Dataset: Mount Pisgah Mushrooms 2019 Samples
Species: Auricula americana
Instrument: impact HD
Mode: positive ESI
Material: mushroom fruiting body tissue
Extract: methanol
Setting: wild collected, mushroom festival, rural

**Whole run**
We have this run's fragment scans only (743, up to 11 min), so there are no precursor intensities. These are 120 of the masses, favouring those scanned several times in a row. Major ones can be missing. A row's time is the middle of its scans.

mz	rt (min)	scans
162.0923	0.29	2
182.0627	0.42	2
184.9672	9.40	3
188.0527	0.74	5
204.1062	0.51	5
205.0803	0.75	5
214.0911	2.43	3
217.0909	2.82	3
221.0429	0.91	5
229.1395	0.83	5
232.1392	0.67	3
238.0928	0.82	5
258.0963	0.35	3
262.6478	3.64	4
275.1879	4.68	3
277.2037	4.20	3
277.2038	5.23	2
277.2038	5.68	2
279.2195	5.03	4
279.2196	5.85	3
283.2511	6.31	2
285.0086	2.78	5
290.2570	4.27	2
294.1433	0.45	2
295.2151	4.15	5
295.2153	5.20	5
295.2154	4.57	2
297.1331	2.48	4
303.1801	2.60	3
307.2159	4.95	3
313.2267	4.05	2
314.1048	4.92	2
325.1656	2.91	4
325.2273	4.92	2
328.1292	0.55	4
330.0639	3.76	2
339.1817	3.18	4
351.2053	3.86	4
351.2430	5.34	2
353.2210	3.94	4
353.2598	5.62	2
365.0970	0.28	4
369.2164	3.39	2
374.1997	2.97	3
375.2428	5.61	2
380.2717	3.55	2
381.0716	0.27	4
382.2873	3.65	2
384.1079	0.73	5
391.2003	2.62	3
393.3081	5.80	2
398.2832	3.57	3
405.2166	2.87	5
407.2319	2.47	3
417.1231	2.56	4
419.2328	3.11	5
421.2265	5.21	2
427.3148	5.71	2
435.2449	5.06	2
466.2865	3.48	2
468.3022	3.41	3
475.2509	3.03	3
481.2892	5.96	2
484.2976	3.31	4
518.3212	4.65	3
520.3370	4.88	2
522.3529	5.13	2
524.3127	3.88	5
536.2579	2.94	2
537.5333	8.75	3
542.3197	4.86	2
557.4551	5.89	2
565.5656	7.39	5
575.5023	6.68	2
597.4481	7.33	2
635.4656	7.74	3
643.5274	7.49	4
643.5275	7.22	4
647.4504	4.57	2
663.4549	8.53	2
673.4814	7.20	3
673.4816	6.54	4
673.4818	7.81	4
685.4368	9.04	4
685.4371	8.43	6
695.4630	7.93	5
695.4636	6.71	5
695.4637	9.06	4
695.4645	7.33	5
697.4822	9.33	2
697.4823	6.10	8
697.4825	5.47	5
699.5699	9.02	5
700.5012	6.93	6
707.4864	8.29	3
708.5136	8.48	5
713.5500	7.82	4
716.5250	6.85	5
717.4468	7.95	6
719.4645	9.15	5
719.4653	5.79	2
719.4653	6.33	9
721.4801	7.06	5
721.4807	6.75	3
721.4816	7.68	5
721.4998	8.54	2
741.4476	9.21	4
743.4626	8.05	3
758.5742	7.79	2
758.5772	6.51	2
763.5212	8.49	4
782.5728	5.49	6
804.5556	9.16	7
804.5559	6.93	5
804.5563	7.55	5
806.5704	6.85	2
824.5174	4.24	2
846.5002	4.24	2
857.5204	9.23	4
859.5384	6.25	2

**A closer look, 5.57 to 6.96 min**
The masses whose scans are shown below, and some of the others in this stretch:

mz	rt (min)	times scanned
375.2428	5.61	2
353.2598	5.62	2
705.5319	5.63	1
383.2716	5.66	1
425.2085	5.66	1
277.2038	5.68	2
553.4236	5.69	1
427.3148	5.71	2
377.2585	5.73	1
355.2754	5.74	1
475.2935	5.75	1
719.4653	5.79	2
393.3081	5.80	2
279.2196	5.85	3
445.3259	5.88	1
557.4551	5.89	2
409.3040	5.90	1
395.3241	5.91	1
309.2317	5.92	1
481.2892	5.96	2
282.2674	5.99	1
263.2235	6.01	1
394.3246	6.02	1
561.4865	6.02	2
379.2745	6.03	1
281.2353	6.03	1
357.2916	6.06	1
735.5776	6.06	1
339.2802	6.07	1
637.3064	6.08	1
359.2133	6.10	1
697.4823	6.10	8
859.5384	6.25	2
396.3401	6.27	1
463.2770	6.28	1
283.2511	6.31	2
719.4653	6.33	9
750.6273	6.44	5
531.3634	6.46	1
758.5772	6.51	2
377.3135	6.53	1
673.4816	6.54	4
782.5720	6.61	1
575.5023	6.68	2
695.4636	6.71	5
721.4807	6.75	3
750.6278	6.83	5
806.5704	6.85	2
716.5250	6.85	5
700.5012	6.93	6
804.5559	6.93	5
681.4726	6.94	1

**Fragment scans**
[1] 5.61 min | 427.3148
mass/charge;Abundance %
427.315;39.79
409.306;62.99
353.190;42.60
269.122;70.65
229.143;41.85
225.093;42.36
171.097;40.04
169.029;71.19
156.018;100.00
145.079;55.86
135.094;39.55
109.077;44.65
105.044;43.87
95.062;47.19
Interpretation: By mass alone: 105.044 C6H5N2+. Formula: undetermined. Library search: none.

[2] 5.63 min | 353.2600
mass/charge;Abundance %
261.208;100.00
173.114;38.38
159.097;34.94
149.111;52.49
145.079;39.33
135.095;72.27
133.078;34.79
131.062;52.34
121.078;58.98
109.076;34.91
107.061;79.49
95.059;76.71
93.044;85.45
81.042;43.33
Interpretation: By mass alone: 109.076 C6H9N2+, 107.061 C6H7N2+. Formula: undetermined. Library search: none.

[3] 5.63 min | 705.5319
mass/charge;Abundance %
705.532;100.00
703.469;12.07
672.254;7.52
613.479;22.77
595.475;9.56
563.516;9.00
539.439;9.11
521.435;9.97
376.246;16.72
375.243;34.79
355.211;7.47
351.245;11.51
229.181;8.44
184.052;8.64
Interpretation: Formula: undetermined. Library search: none.

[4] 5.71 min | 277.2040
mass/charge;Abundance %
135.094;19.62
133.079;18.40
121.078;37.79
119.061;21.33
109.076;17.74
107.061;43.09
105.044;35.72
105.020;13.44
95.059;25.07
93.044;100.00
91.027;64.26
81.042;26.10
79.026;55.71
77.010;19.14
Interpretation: By mass alone: 109.076 C6H9N2+, 107.061 C6H7N2+. Formula: undetermined. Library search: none.

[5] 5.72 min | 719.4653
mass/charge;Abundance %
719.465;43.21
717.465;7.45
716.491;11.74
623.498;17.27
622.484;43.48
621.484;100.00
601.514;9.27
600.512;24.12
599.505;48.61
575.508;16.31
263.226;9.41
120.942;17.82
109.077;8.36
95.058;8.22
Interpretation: Precursor loses H3PO4 to 621.484. Ion formula probably C39H69NaO8P+. (p = 0.51)

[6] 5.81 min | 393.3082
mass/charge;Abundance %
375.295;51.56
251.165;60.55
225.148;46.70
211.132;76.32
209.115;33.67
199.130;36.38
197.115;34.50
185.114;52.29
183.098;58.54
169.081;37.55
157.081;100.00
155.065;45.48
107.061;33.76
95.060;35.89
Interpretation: Precursor loses H2O to 375.295. By mass alone: 107.061 C6H7N2+, 95.060 C5H7N2+. Formula: undetermined. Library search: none.

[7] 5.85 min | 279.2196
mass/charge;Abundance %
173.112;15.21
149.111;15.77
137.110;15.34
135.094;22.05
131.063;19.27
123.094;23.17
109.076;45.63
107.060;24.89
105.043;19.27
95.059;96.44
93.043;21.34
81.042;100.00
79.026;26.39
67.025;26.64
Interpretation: By mass alone: 109.076 C6H9N2+. Formula: undetermined. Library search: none.

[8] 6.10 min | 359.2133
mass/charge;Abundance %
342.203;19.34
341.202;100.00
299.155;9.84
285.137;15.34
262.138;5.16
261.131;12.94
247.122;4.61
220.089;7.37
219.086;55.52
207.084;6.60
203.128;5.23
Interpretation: Precursor loses H2O to 341.202. Ion formula probably C21H28FN2O2+. Some main peaks are unassigned, so the spectrum may be mixed.

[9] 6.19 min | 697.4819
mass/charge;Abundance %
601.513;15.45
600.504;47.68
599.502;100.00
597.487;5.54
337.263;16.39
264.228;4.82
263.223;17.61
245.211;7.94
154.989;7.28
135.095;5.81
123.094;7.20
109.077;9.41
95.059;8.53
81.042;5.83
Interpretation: C39H70O8P+; most likely C39H69O8P as [M+H]+. No structure assigned. (p = 0.94) Class: Glycerophospholipids.

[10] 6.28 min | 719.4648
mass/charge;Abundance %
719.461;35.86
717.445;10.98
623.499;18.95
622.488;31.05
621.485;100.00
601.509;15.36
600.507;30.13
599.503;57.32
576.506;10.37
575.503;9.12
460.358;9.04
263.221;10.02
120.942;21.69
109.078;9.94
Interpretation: Precursor loses H3PO4 to 621.485. Ion formula probably C39H69NaO8P+. (p = 0.51)

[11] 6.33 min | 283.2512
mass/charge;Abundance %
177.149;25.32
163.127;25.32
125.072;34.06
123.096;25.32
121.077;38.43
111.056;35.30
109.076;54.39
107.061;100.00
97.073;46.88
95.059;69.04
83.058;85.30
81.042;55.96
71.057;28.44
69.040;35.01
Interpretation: By mass alone: 111.056 C5H7N2O+. Formula: undetermined. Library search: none.

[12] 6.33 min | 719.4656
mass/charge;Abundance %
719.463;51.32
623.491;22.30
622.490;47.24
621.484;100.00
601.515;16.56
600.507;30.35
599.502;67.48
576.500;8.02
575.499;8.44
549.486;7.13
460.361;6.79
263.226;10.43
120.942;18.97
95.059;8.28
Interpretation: Peaks explained: 621.484 C39H66NaO4+, 599.502 C37H68NaO4+. Ion formula probably C39H69NaO8P+. (p = 0.51)

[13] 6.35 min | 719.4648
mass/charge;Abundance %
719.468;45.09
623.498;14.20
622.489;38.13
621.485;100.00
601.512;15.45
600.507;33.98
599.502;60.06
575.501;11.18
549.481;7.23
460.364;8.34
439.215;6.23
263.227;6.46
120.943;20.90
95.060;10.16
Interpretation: Precursor loses H3PO4 to 621.485. Fragments: 623.498 C39H68NaO4+, 621.485 C39H66NaO4+, 599.502 C37H68NaO4+. Ion formula probably C39H69NaO8P+. (p = 0.51)

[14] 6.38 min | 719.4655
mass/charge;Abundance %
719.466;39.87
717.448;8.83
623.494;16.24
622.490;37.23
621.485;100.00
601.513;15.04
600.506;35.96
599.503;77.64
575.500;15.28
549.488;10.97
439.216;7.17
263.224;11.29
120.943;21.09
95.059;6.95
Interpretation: Precursor loses H3PO4 to 621.485. Ion formula probably C39H69NaO8P+. (p = 0.51)

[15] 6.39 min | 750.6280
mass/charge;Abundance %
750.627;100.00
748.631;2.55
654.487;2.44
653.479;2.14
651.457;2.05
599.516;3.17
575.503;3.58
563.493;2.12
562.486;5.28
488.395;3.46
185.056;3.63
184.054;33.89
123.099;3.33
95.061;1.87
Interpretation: By mass alone: 95.061 C5H7N2+. Formula: undetermined. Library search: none.

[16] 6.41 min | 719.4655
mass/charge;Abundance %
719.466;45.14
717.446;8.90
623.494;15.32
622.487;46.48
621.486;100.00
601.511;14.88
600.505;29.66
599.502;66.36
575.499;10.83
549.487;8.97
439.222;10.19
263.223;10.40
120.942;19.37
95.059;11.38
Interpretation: Precursor loses H3PO4 to 621.486. Peaks explained: 621.486 C39H66NaO4+, 599.502 C37H68NaO4+. Ion formula probably C39H69NaO8P+. (p = 0.51)

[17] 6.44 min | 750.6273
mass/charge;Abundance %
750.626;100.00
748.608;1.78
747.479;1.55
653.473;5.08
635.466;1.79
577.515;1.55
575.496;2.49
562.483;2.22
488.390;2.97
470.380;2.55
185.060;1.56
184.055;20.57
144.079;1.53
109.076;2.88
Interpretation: By mass alone: 109.076 C6H9N2+. Formula: undetermined. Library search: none.

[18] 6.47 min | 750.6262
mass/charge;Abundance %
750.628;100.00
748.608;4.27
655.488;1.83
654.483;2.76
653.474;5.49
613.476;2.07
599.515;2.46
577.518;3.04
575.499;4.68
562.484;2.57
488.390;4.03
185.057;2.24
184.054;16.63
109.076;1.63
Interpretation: By mass alone: 109.076 C6H9N2+. Formula: undetermined. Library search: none.

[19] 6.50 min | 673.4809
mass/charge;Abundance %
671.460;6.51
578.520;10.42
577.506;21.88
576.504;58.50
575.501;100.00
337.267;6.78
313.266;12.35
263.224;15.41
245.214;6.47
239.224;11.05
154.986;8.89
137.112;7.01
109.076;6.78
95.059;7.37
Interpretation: Precursor loses H3PO4 to 575.501. C37H70O8P+; most likely C37H69O8P as [M+H]+. No structure assigned.

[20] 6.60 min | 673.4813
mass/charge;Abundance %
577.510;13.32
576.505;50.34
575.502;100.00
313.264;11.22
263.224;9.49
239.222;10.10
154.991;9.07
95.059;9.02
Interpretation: C37H70O8P+; most likely C37H69O8P as [M+H]+. No structure assigned. (p = 0.97) Class: Glycerophospholipids.

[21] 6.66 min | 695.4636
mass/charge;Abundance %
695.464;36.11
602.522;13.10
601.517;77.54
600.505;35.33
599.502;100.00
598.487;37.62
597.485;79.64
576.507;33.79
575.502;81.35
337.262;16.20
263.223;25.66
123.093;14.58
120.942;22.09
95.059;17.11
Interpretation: Precursor loses H3PO4 to 597.485. A weak lead: PA 36:5, C39H67O8P, [M+H]+. This scan alone may not settle the call. (p = 0.68)

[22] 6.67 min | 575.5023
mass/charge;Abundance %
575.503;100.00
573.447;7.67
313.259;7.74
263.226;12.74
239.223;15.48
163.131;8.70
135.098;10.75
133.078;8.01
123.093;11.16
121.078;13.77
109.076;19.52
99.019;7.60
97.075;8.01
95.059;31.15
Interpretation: By mass alone: 109.076 C6H9N2+, 99.019 C3H3N2O2+, 97.075 C5H9N2+. Formula: undetermined. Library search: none.

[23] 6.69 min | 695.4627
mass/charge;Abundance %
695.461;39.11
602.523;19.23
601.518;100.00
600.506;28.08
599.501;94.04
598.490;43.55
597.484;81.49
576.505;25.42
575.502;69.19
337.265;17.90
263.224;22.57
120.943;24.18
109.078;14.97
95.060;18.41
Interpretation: Precursor loses H3PO4 to 597.484. Ion formula probably C39H68O8P+. This scan alone may not settle the call.

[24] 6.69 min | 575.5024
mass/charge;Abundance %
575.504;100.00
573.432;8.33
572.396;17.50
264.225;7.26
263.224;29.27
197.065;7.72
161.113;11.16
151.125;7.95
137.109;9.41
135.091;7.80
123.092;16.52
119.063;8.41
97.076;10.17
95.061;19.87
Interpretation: By mass alone: 135.091 C8H11N2+, 123.092 C7H11N2+, 97.076 C5H9N2+, 95.061 C5H7N2+. Formula: undetermined. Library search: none.

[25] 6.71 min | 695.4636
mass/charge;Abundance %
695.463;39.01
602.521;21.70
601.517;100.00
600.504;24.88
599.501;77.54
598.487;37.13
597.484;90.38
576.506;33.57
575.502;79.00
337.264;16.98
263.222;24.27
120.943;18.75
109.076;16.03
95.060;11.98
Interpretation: Precursor loses H3PO4 to 597.484. Ion formula probably C39H68O8P+. This scan alone may not settle the call.

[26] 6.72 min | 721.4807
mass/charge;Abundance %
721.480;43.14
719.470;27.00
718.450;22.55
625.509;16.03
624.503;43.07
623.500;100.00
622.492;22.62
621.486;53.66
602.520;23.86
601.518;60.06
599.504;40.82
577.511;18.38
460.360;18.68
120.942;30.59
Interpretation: Precursor loses H3PO4 to 623.500. Fragments: 623.500 C39H68NaO4+, 601.518 C37H70NaO4+, 599.504 C37H68NaO4+. Ion formula probably C39H71NaO8P+.

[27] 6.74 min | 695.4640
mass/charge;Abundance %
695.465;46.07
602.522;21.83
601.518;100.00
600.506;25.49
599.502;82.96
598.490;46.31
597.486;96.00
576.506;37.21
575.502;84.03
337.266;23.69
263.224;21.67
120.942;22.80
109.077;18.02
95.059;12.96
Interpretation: Precursor loses H3PO4 to 597.486. Ion formula probably C39H68O8P+. This scan alone may not settle the call.

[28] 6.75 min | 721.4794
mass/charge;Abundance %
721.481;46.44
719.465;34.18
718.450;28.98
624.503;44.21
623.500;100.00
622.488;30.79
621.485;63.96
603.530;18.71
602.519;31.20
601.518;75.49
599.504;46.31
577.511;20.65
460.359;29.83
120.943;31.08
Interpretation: Precursor loses H3PO4 to 623.500. Ion formula probably C39H71NaO8P+.

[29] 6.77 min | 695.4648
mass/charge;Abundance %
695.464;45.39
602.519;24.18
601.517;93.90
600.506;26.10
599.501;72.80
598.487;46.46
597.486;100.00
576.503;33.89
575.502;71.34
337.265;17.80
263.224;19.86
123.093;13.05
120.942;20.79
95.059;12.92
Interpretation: Precursor loses H3PO4 to 597.486. The ion is C39H68O8P+. This scan alone may not settle the call.

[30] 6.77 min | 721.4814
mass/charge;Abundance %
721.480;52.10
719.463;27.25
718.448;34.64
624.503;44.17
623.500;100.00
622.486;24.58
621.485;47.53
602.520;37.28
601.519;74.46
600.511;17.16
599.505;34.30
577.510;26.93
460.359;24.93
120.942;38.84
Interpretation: Precursor loses H3PO4 to 623.500. Assigned ions: 623.500 C39H68NaO4+, 601.519 C37H70NaO4+. Ion formula probably C39H71NaO8P+.

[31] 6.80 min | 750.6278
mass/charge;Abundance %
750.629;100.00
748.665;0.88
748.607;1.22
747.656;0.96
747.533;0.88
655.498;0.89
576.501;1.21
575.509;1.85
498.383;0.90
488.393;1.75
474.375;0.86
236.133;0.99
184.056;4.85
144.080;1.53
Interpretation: Fragments: 576.501 C36H66NO4+, 488.393 C27H54NO6+, 144.080 C10H10N+. Ion formula probably C45H84NO7+.

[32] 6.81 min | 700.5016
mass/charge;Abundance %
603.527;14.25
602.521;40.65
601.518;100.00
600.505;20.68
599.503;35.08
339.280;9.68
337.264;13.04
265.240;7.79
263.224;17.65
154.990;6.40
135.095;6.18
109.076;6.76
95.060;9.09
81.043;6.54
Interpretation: By mass alone: 109.076 C6H9N2+, 95.060 C5H7N2+. Formula: undetermined. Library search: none.

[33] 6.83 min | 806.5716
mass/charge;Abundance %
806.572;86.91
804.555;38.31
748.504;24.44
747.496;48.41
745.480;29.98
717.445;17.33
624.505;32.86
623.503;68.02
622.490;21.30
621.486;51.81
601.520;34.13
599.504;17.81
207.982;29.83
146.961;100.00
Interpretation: Precursor loses C3H9N to 747.496. Fragment formulas: 747.496 C43H72O8P+, 601.520 C39H69O4+, 599.504 C39H67O4+. Ion formula probably C46H81NO8P+. (p = 0.67)

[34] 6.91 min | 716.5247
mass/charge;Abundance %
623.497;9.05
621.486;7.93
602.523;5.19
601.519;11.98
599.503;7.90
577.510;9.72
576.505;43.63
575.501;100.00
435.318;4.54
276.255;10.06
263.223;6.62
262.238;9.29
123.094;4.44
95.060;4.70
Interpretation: PE 34:2, C39H74NO8P, [M+H]+; phosphatidylethanolamine by its class-specific fragments.

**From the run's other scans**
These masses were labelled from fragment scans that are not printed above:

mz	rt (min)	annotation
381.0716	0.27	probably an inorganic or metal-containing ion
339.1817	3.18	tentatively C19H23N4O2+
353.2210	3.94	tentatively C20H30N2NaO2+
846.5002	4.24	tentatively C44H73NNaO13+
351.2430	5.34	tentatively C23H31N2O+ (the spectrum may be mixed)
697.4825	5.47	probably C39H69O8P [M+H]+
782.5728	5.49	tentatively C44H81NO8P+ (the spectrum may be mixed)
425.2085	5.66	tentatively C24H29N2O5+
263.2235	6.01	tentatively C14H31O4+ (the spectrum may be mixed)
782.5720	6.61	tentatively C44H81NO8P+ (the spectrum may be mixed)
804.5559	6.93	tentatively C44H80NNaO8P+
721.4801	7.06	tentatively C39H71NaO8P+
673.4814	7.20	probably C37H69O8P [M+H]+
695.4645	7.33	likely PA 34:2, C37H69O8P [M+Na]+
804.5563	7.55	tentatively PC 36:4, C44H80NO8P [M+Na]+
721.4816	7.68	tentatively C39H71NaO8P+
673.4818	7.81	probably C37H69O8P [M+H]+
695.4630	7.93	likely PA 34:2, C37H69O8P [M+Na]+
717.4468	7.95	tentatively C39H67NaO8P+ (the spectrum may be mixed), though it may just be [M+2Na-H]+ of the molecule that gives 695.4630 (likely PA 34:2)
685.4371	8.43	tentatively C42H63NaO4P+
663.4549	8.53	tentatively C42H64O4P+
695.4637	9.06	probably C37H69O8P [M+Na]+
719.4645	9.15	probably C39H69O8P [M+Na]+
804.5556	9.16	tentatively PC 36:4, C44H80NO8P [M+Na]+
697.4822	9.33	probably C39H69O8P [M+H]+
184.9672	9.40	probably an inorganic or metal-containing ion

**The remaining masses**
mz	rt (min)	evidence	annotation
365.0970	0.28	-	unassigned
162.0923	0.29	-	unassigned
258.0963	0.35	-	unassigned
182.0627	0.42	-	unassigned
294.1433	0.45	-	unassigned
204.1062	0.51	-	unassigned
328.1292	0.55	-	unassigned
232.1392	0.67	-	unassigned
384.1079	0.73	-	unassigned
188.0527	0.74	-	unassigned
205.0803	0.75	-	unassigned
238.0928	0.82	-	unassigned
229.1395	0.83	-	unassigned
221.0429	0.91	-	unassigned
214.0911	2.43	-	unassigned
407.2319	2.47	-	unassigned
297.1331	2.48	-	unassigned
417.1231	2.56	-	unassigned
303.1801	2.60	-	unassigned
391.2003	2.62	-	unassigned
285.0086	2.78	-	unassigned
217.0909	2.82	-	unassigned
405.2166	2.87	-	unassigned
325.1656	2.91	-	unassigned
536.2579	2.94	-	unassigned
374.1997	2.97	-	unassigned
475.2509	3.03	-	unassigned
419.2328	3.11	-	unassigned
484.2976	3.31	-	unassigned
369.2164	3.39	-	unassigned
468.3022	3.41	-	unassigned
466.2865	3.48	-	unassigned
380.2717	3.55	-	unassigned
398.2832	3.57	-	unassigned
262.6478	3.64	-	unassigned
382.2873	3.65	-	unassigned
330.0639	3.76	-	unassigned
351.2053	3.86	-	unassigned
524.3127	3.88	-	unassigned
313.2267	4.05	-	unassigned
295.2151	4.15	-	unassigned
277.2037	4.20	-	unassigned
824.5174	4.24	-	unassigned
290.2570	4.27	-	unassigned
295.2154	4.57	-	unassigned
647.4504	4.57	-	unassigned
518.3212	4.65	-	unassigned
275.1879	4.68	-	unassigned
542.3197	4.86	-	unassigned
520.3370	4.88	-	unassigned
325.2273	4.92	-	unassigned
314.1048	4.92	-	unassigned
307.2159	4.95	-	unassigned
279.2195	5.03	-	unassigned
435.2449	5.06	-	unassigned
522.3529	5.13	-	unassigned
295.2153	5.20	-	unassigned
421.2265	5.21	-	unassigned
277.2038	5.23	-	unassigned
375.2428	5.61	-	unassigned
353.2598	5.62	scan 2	unassigned
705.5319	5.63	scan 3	unassigned
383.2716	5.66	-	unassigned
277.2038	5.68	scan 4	unassigned
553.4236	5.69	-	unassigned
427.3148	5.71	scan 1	unassigned
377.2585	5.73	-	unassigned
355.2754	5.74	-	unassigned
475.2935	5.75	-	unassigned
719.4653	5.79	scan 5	tentatively C39H69NaO8P+
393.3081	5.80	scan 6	unassigned
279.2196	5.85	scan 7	unassigned
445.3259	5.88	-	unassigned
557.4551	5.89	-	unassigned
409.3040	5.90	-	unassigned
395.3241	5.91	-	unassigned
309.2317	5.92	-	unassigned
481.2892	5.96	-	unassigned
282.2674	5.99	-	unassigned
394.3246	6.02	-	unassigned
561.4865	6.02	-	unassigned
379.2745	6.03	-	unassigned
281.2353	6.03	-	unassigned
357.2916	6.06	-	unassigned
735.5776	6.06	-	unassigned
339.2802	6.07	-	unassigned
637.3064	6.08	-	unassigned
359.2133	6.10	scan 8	tentatively C21H28FN2O2+ (the spectrum may be mixed)
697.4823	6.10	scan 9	probably C39H69O8P [M+H]+
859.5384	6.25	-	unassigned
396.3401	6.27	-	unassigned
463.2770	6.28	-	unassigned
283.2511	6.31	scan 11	unassigned
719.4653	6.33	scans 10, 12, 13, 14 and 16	tentatively C39H69NaO8P+
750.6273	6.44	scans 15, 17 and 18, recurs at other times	unassigned (perhaps background, or a peak's tail)
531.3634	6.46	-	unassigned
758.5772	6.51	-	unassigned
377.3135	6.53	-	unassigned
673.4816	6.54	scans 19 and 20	probably C37H69O8P [M+H]+
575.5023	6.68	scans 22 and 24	unassigned
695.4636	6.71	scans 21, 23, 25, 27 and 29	tentatively PA 36:5, C39H67O8P [M+H]+
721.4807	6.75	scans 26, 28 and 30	tentatively C39H71NaO8P+
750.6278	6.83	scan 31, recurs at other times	tentatively C45H84NO7+ (perhaps background, or a peak's tail)
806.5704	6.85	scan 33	tentatively C46H81NO8P+
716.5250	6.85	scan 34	PE 34:2, C39H74NO8P [M+H]+
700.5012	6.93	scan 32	unassigned
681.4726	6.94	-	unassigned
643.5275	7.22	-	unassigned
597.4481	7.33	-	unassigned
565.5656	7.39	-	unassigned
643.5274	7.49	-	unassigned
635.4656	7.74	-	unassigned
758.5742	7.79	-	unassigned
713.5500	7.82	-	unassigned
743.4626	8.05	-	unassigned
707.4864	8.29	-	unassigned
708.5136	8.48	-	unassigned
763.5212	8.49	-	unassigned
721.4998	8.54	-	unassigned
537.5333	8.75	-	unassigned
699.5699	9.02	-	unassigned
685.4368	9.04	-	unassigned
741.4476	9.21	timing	probably [M+2Na-H]+ of the molecule that gives 719.4645 (C39H69O8P)
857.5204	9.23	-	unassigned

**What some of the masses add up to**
- At 9.15 min, 2 masses probably come from one molecule, C39H69O8P: 719.4645 [M+Na]+ and 741.4476 [M+2Na-H]+.